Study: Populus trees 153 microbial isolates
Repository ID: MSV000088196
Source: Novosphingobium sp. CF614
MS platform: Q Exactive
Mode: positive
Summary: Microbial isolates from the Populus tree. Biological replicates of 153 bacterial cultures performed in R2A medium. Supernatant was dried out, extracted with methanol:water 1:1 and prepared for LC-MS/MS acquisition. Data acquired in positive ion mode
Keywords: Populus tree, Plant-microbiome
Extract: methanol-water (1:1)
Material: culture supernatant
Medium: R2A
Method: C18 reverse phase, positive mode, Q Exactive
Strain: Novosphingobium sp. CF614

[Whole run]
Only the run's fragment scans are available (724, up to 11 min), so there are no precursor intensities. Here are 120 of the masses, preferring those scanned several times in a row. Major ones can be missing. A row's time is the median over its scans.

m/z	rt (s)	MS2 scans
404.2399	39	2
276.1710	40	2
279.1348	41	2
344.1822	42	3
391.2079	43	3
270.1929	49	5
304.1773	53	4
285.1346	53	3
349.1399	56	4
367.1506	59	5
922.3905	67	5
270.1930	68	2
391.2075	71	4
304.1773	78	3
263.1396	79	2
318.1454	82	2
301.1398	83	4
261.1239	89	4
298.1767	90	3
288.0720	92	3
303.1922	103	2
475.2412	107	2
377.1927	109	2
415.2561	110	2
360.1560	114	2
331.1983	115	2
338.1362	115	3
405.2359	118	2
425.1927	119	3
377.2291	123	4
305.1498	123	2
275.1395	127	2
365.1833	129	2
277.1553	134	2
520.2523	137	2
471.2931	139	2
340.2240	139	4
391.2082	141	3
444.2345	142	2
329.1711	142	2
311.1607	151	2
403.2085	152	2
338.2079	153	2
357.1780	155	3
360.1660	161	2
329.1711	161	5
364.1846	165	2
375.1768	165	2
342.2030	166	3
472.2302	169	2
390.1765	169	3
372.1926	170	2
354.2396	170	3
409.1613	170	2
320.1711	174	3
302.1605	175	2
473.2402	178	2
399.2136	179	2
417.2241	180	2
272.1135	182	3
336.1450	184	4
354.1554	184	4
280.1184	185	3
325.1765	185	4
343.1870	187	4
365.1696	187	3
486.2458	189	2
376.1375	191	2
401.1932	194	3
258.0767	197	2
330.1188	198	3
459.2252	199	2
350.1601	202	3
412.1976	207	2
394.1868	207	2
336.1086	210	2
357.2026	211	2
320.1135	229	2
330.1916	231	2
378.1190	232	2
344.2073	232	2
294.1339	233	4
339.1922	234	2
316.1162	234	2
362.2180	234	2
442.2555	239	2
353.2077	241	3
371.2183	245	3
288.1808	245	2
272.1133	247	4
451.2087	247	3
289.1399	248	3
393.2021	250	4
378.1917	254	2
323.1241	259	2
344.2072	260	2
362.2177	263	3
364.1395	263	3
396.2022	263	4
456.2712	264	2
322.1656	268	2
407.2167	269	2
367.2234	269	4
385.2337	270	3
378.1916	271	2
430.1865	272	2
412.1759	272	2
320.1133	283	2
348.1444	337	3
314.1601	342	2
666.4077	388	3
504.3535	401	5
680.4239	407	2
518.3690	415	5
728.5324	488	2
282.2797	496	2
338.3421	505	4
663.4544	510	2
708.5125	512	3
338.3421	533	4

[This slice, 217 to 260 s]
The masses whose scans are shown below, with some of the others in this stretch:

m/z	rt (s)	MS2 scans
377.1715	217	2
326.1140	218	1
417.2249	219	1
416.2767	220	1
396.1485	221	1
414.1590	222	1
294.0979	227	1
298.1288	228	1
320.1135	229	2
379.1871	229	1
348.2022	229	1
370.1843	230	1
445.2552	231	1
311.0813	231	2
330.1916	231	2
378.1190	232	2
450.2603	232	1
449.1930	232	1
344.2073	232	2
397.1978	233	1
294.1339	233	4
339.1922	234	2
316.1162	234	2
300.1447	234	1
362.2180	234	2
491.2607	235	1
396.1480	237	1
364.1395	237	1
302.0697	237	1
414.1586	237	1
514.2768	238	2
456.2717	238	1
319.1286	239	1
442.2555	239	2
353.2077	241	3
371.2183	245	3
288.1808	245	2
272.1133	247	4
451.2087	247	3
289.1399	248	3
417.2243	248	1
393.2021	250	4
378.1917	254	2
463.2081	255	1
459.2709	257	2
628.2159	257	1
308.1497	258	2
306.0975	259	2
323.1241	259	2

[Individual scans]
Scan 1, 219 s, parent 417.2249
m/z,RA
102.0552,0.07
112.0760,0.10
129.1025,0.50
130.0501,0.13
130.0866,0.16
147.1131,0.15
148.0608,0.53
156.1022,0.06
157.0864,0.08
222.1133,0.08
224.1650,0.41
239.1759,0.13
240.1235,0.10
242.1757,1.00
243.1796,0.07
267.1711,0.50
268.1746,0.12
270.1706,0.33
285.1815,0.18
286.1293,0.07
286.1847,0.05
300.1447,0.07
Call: Tentative formulas, best first: C20H29N6O4+ 0.70; C19H33N2O8+ 0.29. The first would be C20H28N6O4 as [M+H]+. If C20H29N6O4+: assigned product ions: 300.1447 C15H18N5O2+, 286.1293 C14H16N5O2+, 267.1711 C14H23N2O3+, 242.1757 C13H24NO3+, 240.1235 C12H18NO4+, 239.1759 C13H23N2O2+, 224.1650 C13H22NO2+, 222.1133 C12H16NO3+, 157.0864 C8H13O3+, 156.1022 C8H14NO2+, 148.0608 C5H10NO4+, 147.1131 C6H15N2O2+, 130.0866 C6H12NO2+, 130.0501 C5H8NO3+, 129.1025 C6H13N2O+, 112.0760 C6H10NO+, 102.0552 C4H8NO2+. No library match.

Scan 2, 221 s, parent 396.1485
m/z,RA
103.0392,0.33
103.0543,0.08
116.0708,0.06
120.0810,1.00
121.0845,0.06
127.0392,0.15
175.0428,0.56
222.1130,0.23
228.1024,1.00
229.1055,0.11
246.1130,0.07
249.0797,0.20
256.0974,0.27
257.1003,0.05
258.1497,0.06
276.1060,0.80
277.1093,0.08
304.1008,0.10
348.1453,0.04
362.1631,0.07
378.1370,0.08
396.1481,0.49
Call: Best ion formula, uncertain: C19H26NO6S+. Another ion of the same compound would help confirm this.
Peak assignments:
- m/z 103.0392 C4H7O3+
- m/z 103.0543 C8H7+
- m/z 116.0708 C5H10NO2+
- m/z 120.0810 C8H10N+
- m/z 127.0392 C6H7O3+
- m/z 175.0428 C7H11O3S+
- m/z 222.1130 C12H16NO3+
- m/z 228.1024 C14H14NO2+
- m/z 246.1130 C14H16NO3+
- m/z 249.0797 C10H17O5S+
- m/z 256.0974 C15H14NO3+
- m/z 258.1497 C16H20NO2+
- m/z 276.1060 C15H18NO2S+
- m/z 304.1008 C16H18NO3S+ loss of C3H8O3
- m/z 348.1453 C18H22NO6+ loss of CH4S
- m/z 378.1370 C19H24NO5S+ loss of H2O
- m/z 396.1481 precursor

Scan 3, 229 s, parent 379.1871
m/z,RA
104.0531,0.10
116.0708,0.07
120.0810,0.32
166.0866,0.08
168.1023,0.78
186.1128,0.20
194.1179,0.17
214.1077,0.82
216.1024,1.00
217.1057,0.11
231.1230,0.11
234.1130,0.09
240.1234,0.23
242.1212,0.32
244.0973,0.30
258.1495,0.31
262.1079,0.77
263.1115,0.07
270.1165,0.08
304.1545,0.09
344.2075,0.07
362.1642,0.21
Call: Ion C19H27N2O6+, likely [M+H]+ of C19H26N2O6; structure open. Class: Carboxylic acids and derivatives.
Peak assignments:
- m/z 116.0708 C5H10NO2+
- m/z 120.0810 C8H10N+
- m/z 166.0866 C9H12NO2+
- m/z 168.1023 C9H14NO2+
- m/z 186.1128 C9H16NO3+
- m/z 194.1179 C11H16NO2+
- m/z 214.1077 C10H16NO4+
- m/z 216.1024 C13H14NO2+
- m/z 231.1230 C11H19O5+
- m/z 234.1130 C13H16NO3+
- m/z 240.1234 C12H18NO4+
- m/z 244.0973 C14H14NO3+
- m/z 258.1495 C16H20NO2+
- m/z 262.1079 C14H16NO4+
- m/z 304.1545 C17H22NO4+ loss of C2H5NO2

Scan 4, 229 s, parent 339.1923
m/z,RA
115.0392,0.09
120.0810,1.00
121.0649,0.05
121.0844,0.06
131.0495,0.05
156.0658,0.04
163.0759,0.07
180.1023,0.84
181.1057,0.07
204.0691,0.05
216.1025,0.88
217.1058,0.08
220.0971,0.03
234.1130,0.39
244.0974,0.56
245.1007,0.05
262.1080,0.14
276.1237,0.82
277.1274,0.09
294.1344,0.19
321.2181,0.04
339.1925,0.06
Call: Best ion formula, uncertain: C17H27N2O5+.
Peak assignments:
- m/z 115.0392 C5H7O3+
- m/z 120.0810 C8H10N+
- m/z 121.0649 C8H9O+
- m/z 131.0495 C9H7O+
- m/z 163.0759 C10H11O2+
- m/z 180.1023 C10H14NO2+
- m/z 234.1130 C13H16NO3+
- m/z 244.0974 C14H14NO3+
- m/z 262.1080 C14H16NO4+
- m/z 276.1237 C15H18NO4+
- m/z 294.1344 C15H20NO5+ loss of C2H7N
- m/z 339.1925 precursor

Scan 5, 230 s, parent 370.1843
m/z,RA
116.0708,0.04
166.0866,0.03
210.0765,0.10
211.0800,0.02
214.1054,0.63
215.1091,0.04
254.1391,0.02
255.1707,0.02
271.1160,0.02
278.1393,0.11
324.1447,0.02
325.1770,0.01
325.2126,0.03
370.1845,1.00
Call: Best ion formula, uncertain: C18H28NO7+. This scan alone may not settle the call.

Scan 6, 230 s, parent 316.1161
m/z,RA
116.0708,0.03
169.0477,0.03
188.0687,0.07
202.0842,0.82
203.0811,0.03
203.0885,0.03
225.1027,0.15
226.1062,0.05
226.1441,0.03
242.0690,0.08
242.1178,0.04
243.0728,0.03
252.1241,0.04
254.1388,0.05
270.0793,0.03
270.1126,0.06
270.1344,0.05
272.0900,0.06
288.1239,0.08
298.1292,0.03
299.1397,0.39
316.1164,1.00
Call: Best ion formula, uncertain: C15H19NNaO5+.
Peak assignments:
- m/z 188.0687 C9H11NNaO2+
- m/z 202.0842 C10H13NNaO2+
- m/z 242.1178 C15H16NO2+
- m/z 252.1241 C13H18NO4+ loss of C2HNaO
- m/z 272.0900 C13H15NNaO4+ loss of C2H4O
- m/z 316.1164 precursor
Structure candidates for C15H19NO5 [M+Na]+, most likely first:
- 17% COC(=O)C(Cc1ccccc1)NC(=O)CCCC(=O)O
- 4% COC(=O)C(Cc1ccccc1)NC(=O)C(C)CC(=O)O
- 79% not listed

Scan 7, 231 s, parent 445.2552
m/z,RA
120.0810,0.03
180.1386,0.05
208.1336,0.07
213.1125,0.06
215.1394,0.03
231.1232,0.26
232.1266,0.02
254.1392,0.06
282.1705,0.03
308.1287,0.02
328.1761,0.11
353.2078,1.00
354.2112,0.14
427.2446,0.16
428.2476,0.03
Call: Losses from the precursor: H2O to 427.2446. Tentative formulas, best first: C21H37N2O8+ 0.75. The first would be C21H36N2O8 as [M+H]+. If C21H37N2O8+: fragment formulas: 427.2446 C21H35N2O7+, 353.2078 C18H29N2O5+, 328.1761 C16H26NO6+, 254.1392 C13H20NO4+, 231.1232 C11H19O5+, 213.1125 C11H17O4+, 208.1336 C12H18NO2+, 180.1386 C11H18NO+. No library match.

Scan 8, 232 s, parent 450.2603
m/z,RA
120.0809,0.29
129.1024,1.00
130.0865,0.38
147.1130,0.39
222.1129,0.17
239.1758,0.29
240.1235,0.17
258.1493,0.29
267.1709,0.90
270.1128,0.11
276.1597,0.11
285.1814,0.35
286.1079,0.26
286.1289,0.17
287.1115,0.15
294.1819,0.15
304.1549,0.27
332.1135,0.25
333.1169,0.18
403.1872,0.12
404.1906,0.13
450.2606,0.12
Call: Best ion formula, uncertain: C23H36N3O6+.
Peak assignments:
- m/z 120.0809 C8H10N+
- m/z 129.1024 C6H13N2O+
- m/z 130.0865 C6H12NO2+
- m/z 147.1130 C6H15N2O2+
- m/z 222.1129 C12H16NO3+
- m/z 239.1758 C13H23N2O2+
- m/z 240.1235 C12H18NO4+
- m/z 258.1493 C16H20NO2+
- m/z 267.1709 C14H23N2O3+
- m/z 276.1597 C16H22NO3+
- m/z 285.1814 C14H25N2O4+
- m/z 286.1289 C13H20NO6+
- m/z 287.1115 C11H17N3O6+•
- m/z 294.1819 C15H24N3O3+
- m/z 304.1549 C17H22NO4+
- m/z 450.2606 precursor

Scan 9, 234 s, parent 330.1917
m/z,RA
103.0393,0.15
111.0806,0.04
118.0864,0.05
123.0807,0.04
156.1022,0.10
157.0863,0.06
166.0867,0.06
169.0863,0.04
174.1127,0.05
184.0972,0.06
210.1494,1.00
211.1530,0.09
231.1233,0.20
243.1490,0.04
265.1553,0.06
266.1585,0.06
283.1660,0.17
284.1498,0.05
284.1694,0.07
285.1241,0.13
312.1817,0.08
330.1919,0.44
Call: Best ion formula, uncertain: C16H28NO6+.
Peak assignments:
- m/z 103.0393 C4H7O3+
- m/z 118.0864 C5H12NO2+
- m/z 156.1022 C8H14NO2+
- m/z 157.0863 C8H13O3+
- m/z 166.0867 C9H12NO2+
- m/z 169.0863 C9H13O3+
- m/z 174.1127 C8H16NO3+
- m/z 184.0972 C9H14NO3+
- m/z 210.1494 C12H20NO2+
- m/z 231.1233 C11H19O5+ loss of C5H9NO
- m/z 284.1498 C14H22NO5+ loss of C2H6O
- m/z 312.1817 C16H26NO5+ loss of H2O
- m/z 330.1919 precursor

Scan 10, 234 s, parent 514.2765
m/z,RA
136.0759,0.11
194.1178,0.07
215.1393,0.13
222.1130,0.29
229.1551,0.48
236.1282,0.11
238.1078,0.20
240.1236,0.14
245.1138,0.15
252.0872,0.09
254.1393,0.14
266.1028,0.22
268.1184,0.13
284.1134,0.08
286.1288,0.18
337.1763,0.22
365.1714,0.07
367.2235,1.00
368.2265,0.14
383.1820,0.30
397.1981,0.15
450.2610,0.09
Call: Tentative formulas, best first: C25H44N3O4S2+ 0.57. The first would be C25H43N3O4S2 as [M+H]+. If C25H44N3O4S2+: assigned ions: 450.2610 C24H40N3OS2+, 397.1981 C20H33N2O2S2+, 383.1820 C19H31N2O2S2+, 367.2235 C20H35N2S2+, 365.1714 C19H29N2OS2+, 337.1763 C18H29N2S2+, 286.1288 C14H24NOS2+, 284.1134 C14H22NOS2+, 268.1184 C14H22NS2+, 266.1028 C14H20NS2+, 254.1393 C13H20NO4+, 252.0872 C13H18NS2+, 245.1138 C11H21N2S2+, 240.1236 C12H18NO4+, 238.1078 C12H16NO4+, 236.1282 C13H18NO3+, 229.1551 C11H21N2O3+, 222.1130 C12H16NO3+, 215.1393 C10H19N2O3+, 194.1178 C11H16NO2+, 136.0759 C8H10NO+. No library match.

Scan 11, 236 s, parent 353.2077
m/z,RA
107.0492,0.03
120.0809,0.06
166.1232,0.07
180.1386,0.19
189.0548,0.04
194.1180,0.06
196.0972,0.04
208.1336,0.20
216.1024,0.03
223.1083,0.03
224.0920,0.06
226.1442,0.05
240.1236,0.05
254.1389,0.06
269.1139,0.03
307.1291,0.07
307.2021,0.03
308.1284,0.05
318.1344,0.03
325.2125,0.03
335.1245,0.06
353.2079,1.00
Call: Best ion formula, uncertain: C18H29N2O5+. This scan alone may not settle the call.
Peak assignments:
- m/z 107.0492 C7H7O+
- m/z 120.0809 C8H10N+
- m/z 166.1232 C10H16NO+
- m/z 180.1386 C11H18NO+
- m/z 189.0548 C11H9O3+
- m/z 194.1180 C11H16NO2+
- m/z 196.0972 C10H14NO3+
- m/z 208.1336 C12H18NO2+
- m/z 223.1083 C11H15N2O3+
- m/z 224.0920 C11H14NO4+
- m/z 226.1442 C12H20NO3+
- m/z 240.1236 C12H18NO4+
- m/z 254.1389 C13H20NO4+ loss of C5H9NO
- m/z 269.1139 C12H17N2O5+ loss of C6H12
- m/z 307.2021 C17H27N2O3+ loss of CH2O2
- m/z 325.2125 C17H29N2O4+ loss of CO
- m/z 353.2079 precursor

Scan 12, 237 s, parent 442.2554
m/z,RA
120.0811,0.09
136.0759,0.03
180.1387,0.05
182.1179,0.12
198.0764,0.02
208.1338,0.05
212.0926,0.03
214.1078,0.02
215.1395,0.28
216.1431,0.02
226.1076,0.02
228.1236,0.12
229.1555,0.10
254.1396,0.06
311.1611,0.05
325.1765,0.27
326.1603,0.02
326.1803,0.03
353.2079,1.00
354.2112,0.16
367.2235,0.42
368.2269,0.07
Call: Best ion formula, uncertain: C21H36N3O7+.
Peak assignments:
- m/z 120.0811 C8H10N+
- m/z 180.1387 C11H18NO+
- m/z 182.1179 C10H16NO2+
- m/z 208.1338 C12H18NO2+
- m/z 215.1395 C10H19N2O3+
- m/z 228.1236 C11H18NO4+
- m/z 229.1555 C11H21N2O3+
- m/z 254.1396 C13H20NO4+
- m/z 311.1611 C15H23N2O5+
- m/z 325.1765 C16H25N2O5+
- m/z 353.2079 C18H29N2O5+ loss of C3H7NO2
- m/z 367.2235 C19H31N2O5+ loss of C2H5NO2

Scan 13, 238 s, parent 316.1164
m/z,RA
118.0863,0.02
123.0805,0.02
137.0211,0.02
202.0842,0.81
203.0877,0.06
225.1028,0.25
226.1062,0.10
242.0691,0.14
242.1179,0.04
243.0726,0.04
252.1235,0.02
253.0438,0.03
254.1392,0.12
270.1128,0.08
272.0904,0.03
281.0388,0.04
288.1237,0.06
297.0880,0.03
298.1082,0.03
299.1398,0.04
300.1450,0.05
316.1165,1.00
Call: Best ion formula, uncertain: C15H19NNaO5+.
Peak assignments:
- m/z 202.0842 C10H13NNaO2+
- m/z 242.1179 C15H16NO2+
- m/z 316.1165 precursor
Structure candidates for C15H19NO5 [M+Na]+, most likely first:
- 18% COC(=O)C(Cc1ccccc1)NC(=O)CCCC(=O)O
- 4% COC(=O)C(Cc1ccccc1)NC(=O)C(C)CC(=O)O
- 78% not listed

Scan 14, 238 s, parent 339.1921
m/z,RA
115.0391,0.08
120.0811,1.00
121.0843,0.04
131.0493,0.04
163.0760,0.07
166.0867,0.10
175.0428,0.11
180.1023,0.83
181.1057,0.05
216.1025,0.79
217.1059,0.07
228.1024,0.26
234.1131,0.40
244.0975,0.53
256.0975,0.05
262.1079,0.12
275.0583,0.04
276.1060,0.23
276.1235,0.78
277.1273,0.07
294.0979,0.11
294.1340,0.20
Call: Best ion formula, uncertain: C17H27N2O5+.
Peak assignments:
- m/z 115.0391 C5H7O3+
- m/z 120.0811 C8H10N+
- m/z 131.0493 C9H7O+
- m/z 163.0760 C10H11O2+
- m/z 166.0867 C9H12NO2+
- m/z 180.1023 C10H14NO2+
- m/z 228.1024 C14H14NO2+
- m/z 234.1131 C13H16NO3+
- m/z 244.0975 C14H14NO3+
- m/z 262.1079 C14H16NO4+
- m/z 276.1235 C15H18NO4+
- m/z 294.1340 C15H20NO5+ loss of C2H7N

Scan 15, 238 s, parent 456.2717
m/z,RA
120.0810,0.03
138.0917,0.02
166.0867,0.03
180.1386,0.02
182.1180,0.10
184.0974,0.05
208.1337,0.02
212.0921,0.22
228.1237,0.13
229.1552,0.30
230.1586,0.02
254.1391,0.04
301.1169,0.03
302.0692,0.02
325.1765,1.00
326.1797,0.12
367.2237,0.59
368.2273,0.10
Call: Ion C22H38N3O7+, likely [M+H]+ of C22H37N3O7; structure open. Class: Carboxylic acids and derivatives.
Peak assignments:
- m/z 182.1180 C10H16NO2+
- m/z 184.0974 C9H14NO3+
- m/z 212.0921 C10H14NO4+
- m/z 228.1237 C11H18NO4+
- m/z 229.1552 C11H21N2O3+
- m/z 325.1765 C16H25N2O5+
- m/z 367.2237 C19H31N2O5+ loss of C3H7NO2

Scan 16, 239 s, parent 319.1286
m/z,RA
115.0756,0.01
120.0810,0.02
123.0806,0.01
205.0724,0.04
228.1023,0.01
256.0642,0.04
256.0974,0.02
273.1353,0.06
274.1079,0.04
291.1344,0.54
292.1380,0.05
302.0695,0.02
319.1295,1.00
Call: Losses from the precursor: CO to 291.1344. Tentative formulas, best first: C16H19N2O5+ 0.71. The first would be C16H18N2O5 as [M+H]+. If C16H19N2O5+: peaks explained: 291.1344 C15H19N2O4+, 274.1079 C15H16NO4+, 256.0974 C15H14NO3+. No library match.

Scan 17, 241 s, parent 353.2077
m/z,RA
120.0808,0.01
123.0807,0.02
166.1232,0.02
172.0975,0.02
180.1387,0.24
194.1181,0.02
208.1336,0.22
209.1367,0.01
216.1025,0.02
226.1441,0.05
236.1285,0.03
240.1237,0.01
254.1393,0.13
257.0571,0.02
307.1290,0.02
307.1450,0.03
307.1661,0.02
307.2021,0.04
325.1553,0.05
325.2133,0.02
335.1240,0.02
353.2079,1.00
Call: Best ion formula, uncertain: C18H29N2O5+.
Peak assignments:
- m/z 120.0808 C8H10N+
- m/z 123.0807 C8H11O+
- m/z 166.1232 C10H16NO+
- m/z 172.0975 C8H14NO3+
- m/z 180.1387 C11H18NO+
- m/z 194.1181 C11H16NO2+
- m/z 208.1336 C12H18NO2+
- m/z 226.1441 C12H20NO3+
- m/z 236.1285 C13H18NO3+
- m/z 240.1237 C12H18NO4+
- m/z 254.1393 C13H20NO4+ loss of C5H9NO
- m/z 307.1661 C16H23N2O4+ loss of C2H6O
- m/z 307.2021 C17H27N2O3+ loss of CH2O2
- m/z 325.2133 C17H29N2O4+ loss of CO
- m/z 353.2079 precursor

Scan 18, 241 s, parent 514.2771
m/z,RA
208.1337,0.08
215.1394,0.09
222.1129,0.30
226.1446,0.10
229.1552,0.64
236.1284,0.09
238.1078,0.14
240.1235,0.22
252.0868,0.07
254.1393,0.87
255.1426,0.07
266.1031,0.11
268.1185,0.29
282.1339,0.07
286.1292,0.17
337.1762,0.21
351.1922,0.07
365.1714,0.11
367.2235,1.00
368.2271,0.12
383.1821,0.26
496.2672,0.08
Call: Tentative formulas, best first: C24H40N3O9+ 0.31; C25H44N3O4S2+ 0.16. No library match.

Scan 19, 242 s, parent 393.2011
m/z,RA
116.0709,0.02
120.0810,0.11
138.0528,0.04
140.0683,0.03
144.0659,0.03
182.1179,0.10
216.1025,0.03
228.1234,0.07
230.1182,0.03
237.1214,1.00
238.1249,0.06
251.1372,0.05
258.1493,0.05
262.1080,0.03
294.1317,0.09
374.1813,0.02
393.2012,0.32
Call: Ion C20H29N2O6+, likely [M+H]+ of C20H28N2O6; structure open. Class: Carboxylic acids and derivatives. This scan alone may not settle the call.
Peak assignments:
- m/z 120.0810 C8H10N+
- m/z 182.1179 C10H16NO2+
- m/z 228.1234 C11H18NO4+
- m/z 258.1493 C16H20NO2+
- m/z 393.2012 precursor

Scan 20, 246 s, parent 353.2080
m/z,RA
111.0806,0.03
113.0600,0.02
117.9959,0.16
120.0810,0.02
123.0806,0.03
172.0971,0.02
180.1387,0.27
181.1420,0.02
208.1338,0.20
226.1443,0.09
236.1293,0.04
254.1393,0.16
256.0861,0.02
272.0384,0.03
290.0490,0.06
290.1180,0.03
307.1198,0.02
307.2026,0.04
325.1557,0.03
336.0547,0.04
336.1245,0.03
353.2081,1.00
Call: Best ion formula, uncertain: C18H29N2O5+.
Peak assignments:
- m/z 111.0806 C7H11O+
- m/z 113.0600 C6H9O2+
- m/z 120.0810 C8H10N+
- m/z 123.0806 C8H11O+
- m/z 172.0971 C8H14NO3+
- m/z 180.1387 C11H18NO+
- m/z 208.1338 C12H18NO2+
- m/z 226.1443 C12H20NO3+
- m/z 254.1393 C13H20NO4+ loss of C5H9NO
- m/z 307.2026 C17H27N2O3+ loss of CH2O2
- m/z 353.2081 precursor

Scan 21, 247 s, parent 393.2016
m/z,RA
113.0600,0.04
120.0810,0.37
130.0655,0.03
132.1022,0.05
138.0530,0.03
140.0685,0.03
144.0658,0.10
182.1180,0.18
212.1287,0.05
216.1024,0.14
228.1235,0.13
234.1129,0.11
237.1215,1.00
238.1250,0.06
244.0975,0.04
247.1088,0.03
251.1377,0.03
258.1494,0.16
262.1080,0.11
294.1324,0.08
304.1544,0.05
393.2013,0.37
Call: Ion C20H29N2O6+, likely [M+H]+ of C20H28N2O6; structure open. Class: Carboxylic acids and derivatives. This scan alone may not settle the call.
Peak assignments:
- m/z 120.0810 C8H10N+
- m/z 132.1022 C6H14NO2+
- m/z 144.0658 C6H10NO3+
- m/z 182.1180 C10H16NO2+
- m/z 212.1287 C11H18NO3+
- m/z 216.1024 C13H14NO2+
- m/z 228.1235 C11H18NO4+
- m/z 234.1129 C13H16NO3+
- m/z 244.0975 C14H14NO3+
- m/z 258.1494 C16H20NO2+
- m/z 262.1080 C14H16NO4+
- m/z 304.1544 C17H22NO4+ loss of C3H7NO2
- m/z 393.2013 precursor

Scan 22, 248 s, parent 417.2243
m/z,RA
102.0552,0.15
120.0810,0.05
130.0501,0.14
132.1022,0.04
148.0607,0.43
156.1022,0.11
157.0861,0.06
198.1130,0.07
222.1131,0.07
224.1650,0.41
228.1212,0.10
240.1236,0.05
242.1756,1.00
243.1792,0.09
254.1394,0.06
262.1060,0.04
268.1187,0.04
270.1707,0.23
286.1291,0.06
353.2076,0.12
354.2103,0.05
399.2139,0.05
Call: Best ion formula, uncertain: C19H33N2O8+. This scan alone may not settle the call.
Peak assignments:
- m/z 102.0552 C4H8NO2+
- m/z 120.0810 C8H10N+
- m/z 130.0501 C5H8NO3+
- m/z 132.1022 C6H14NO2+
- m/z 148.0607 C5H10NO4+
- m/z 156.1022 C8H14NO2+
- m/z 157.0861 C8H13O3+
- m/z 198.1130 C10H16NO3+
- m/z 222.1131 C12H16NO3+
- m/z 224.1650 C13H22NO2+
- m/z 240.1236 C12H18NO4+
- m/z 242.1756 C13H24NO3+
- m/z 254.1394 C13H20NO4+
- m/z 268.1187 C13H18NO5+
- m/z 270.1707 C14H24NO4+
- m/z 286.1291 C13H20NO6+
- m/z 353.2076 C18H29N2O5+ loss of CH2O2 + H2O
- m/z 399.2139 C19H31N2O7+ loss of H2O

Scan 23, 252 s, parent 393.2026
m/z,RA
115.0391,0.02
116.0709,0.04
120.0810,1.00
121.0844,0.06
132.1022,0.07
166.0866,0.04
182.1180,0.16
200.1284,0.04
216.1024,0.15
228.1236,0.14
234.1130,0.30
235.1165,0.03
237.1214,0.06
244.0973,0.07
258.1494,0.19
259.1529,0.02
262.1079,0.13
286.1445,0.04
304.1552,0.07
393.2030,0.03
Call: Best ion formula, uncertain: C20H29N2O6+.
Peak assignments:
- m/z 120.0810 C8H10N+
- m/z 132.1022 C6H14NO2+
- m/z 182.1180 C10H16NO2+
- m/z 200.1284 C10H18NO3+
- m/z 216.1024 C13H14NO2+
- m/z 228.1236 C11H18NO4+
- m/z 234.1130 C13H16NO3+
- m/z 244.0973 C14H14NO3+
- m/z 258.1494 C16H20NO2+
- m/z 262.1079 C14H16NO4+
- m/z 304.1552 C17H22NO4+ loss of C3H7NO2
- m/z 393.2030 precursor

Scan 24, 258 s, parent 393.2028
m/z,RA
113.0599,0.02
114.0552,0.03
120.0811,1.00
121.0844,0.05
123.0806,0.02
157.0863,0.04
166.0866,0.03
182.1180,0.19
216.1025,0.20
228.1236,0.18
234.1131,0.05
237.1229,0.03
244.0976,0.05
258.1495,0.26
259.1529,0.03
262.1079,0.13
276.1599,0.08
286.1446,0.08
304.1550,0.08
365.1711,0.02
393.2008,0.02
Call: Best ion formula, uncertain: C20H29N2O6+.
Peak assignments:
- m/z 120.0811 C8H10N+
- m/z 182.1180 C10H16NO2+
- m/z 216.1025 C13H14NO2+
- m/z 228.1236 C11H18NO4+
- m/z 234.1131 C13H16NO3+
- m/z 244.0976 C14H14NO3+
- m/z 258.1495 C16H20NO2+
- m/z 262.1079 C14H16NO4+
- m/z 276.1599 C16H22NO3+
- m/z 286.1446 C17H20NO3+
- m/z 304.1550 C17H22NO4+ loss of C3H7NO2
- m/z 393.2008 precursor

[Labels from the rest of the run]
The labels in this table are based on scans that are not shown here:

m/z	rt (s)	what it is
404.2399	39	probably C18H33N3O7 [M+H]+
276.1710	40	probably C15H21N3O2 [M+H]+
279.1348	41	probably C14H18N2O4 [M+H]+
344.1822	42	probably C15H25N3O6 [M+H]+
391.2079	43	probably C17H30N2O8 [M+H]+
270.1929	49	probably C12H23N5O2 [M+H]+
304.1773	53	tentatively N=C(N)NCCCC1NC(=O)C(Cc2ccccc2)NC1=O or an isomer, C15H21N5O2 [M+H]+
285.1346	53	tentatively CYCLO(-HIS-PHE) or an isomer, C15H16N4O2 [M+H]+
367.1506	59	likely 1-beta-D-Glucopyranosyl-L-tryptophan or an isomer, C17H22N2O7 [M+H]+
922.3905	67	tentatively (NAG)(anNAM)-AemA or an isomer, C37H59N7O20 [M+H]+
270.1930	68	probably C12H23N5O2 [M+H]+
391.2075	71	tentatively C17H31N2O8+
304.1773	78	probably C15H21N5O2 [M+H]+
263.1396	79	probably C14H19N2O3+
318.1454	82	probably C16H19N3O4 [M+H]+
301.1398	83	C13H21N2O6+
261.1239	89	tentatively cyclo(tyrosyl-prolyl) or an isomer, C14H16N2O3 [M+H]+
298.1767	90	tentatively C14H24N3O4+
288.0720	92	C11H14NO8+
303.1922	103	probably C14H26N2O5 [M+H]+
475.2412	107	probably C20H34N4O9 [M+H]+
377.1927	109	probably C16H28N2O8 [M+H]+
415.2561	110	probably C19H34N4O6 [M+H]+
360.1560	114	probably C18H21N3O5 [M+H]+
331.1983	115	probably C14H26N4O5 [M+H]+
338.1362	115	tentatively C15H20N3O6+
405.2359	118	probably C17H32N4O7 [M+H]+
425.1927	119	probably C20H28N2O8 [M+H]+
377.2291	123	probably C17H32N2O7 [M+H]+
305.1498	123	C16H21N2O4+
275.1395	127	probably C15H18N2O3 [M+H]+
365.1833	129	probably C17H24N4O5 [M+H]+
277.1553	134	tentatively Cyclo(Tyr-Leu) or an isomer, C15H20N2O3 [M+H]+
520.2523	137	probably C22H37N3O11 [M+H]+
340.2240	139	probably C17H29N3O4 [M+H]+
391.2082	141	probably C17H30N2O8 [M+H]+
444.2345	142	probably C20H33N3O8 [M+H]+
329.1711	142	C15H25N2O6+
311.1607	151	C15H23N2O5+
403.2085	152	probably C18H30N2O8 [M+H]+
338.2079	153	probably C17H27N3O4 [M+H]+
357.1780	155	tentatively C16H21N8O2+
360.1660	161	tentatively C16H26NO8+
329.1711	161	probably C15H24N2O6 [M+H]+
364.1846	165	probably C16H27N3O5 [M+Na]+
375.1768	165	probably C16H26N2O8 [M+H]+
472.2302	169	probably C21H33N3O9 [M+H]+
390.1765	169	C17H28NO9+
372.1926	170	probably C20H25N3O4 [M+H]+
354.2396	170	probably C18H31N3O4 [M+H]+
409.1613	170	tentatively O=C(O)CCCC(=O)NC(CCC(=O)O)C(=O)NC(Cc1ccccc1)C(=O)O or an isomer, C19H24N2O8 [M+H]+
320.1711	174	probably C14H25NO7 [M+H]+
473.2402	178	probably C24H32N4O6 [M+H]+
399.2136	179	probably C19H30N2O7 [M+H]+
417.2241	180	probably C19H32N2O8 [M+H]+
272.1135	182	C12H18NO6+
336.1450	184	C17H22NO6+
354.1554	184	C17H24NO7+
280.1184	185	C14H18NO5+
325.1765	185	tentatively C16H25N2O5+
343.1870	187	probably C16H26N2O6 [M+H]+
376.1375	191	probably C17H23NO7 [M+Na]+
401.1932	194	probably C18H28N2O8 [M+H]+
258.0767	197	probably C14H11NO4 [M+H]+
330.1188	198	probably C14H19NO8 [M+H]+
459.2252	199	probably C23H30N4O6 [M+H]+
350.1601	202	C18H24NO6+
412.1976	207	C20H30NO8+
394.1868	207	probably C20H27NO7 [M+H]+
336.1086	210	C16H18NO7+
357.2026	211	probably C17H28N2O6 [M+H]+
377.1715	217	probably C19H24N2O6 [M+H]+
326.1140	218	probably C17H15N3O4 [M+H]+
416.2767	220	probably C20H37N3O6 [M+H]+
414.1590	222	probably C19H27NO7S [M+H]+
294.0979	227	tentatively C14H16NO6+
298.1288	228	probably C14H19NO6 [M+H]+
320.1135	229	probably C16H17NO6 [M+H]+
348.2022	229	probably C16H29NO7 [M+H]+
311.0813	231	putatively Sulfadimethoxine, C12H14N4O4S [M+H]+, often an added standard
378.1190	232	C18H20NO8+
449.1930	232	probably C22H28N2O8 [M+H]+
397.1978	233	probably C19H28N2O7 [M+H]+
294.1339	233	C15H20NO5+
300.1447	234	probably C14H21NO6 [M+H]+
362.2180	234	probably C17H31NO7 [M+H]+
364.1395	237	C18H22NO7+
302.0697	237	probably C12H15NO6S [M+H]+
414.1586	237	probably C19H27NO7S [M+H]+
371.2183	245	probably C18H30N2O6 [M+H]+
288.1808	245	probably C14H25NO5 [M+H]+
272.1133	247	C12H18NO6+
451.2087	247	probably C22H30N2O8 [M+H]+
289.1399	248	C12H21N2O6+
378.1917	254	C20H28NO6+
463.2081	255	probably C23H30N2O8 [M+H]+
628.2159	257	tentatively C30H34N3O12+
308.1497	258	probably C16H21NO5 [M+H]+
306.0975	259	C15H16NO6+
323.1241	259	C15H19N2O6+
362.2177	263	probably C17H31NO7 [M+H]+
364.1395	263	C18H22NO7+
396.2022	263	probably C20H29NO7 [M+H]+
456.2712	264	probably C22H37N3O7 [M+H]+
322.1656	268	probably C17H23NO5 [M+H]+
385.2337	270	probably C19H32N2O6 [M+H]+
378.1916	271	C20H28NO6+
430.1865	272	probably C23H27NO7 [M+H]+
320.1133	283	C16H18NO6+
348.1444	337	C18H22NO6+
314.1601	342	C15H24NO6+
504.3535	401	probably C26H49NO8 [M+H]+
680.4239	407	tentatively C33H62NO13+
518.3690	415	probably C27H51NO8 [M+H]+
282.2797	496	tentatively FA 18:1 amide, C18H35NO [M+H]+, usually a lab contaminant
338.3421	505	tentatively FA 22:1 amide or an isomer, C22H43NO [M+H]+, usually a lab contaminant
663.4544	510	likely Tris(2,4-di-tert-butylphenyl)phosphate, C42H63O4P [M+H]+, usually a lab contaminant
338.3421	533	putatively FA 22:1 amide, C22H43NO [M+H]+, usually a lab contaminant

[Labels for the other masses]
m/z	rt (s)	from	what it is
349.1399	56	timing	probably [M+H-H2O]+ of the molecule that gives 367.1506 (likely 1-beta-D-Glucopyranosyl-L-tryptophan or an isomer)
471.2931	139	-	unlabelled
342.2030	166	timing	probably [M+H]+ of the molecule that gives 364.1846 (C16H27N3O5)
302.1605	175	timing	probably [M+H-H2O]+ of the molecule that gives 320.1711 (C14H25NO7)
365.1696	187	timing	probably [M+Na]+ of the molecule that gives 343.1870 (C16H26N2O6)
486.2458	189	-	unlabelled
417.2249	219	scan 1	unlabelled
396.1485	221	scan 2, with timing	probably [M+H-H2O]+ of the molecule that gives 414.1590 (C19H27NO7S)
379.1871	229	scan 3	probably C19H26N2O6 [M+H]+
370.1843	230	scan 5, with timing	tentatively C18H28NO7+, though it may just be [M+Na]+ of the molecule that gives 348.2022 (C16H29NO7)
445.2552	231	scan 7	unlabelled
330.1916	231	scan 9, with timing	probably [M+H-H2O]+ of the molecule that gives 348.2022 (C16H29NO7)
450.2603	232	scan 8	tentatively C23H36N3O6+
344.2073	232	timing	probably [M+H-H2O]+ of the molecule that gives 362.2180 (C17H31NO7)
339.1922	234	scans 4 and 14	tentatively C17H27N2O5+
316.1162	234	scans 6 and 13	tentatively C15H19NNaO5+
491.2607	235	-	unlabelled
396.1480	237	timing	probably [M+H-H2O]+ of the molecule that gives 414.1586 (C19H27NO7S)
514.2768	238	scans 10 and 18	unlabelled
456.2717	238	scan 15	probably C22H37N3O7 [M+H]+
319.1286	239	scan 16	unlabelled
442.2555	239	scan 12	tentatively C21H36N3O7+
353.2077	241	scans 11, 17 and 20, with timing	probably [M+H-H2O]+ of the molecule that gives 371.2183 (C18H30N2O6)
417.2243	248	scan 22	tentatively C19H33N2O8+
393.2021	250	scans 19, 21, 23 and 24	probably C20H28N2O6 [M+H]+
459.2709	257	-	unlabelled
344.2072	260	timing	probably [M+H-H2O]+ of the molecule that gives 362.2177 (C17H31NO7)
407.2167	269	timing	probably [M+Na]+ of the molecule that gives 385.2337 (C19H32N2O6)
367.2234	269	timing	probably [M+H-H2O]+ of the molecule that gives 385.2337 (C19H32N2O6)
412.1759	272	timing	probably [M+H-H2O]+ of the molecule that gives 430.1865 (C23H27NO7)
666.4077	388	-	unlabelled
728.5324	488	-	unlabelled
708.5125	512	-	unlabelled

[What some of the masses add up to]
- At 59 s, 2 masses probably come from one molecule, likely 1-beta-D-Glucopyranosyl-L-tryptophan or an isomer (C17H22N2O7): 367.1506 [M+H]+ and 349.1399 [M+H-H2O]+.
- At 165 s, 2 masses probably come from one molecule, C16H27N3O5: 364.1846 [M+Na]+ and 342.2030 [M+H]+.
- At 174 s, 2 masses probably come from one molecule, C14H25NO7: 320.1711 [M+H]+ and 302.1605 [M+H-H2O]+.
- At 187 s, 2 masses probably come from one molecule, C16H26N2O6: 343.1870 [M+H]+ and 365.1696 [M+Na]+.
- At 222 s, 2 masses probably come from one molecule, C19H27NO7S: 414.1590 [M+H]+ and 396.1485 [M+H-H2O]+.
- At 229 s, 2 masses probably come from one molecule, C16H29NO7: 348.2022 [M+H]+ and 330.1916 [M+H-H2O]+.
- At 234 s, 2 masses probably come from one molecule, C17H31NO7: 362.2180 [M+H]+ and 344.2073 [M+H-H2O]+.
- At 237 s, 2 masses probably come from one molecule, C19H27NO7S: 414.1586 [M+H]+ and 396.1480 [M+H-H2O]+.
- At 245 s, 2 masses probably come from one molecule, C18H30N2O6: 371.2183 [M+H]+ and 353.2077 [M+H-H2O]+.
- At 263 s, 2 masses probably come from one molecule, C17H31NO7: 362.2177 [M+H]+ and 344.2072 [M+H-H2O]+.
- At 270 s, 3 masses probably come from one molecule, C19H32N2O6: 385.2337 [M+H]+, 407.2167 [M+Na]+ and 367.2234 [M+H-H2O]+.
- At 272 s, 2 masses probably come from one molecule, C23H27NO7: 430.1865 [M+H]+ and 412.1759 [M+H-H2O]+.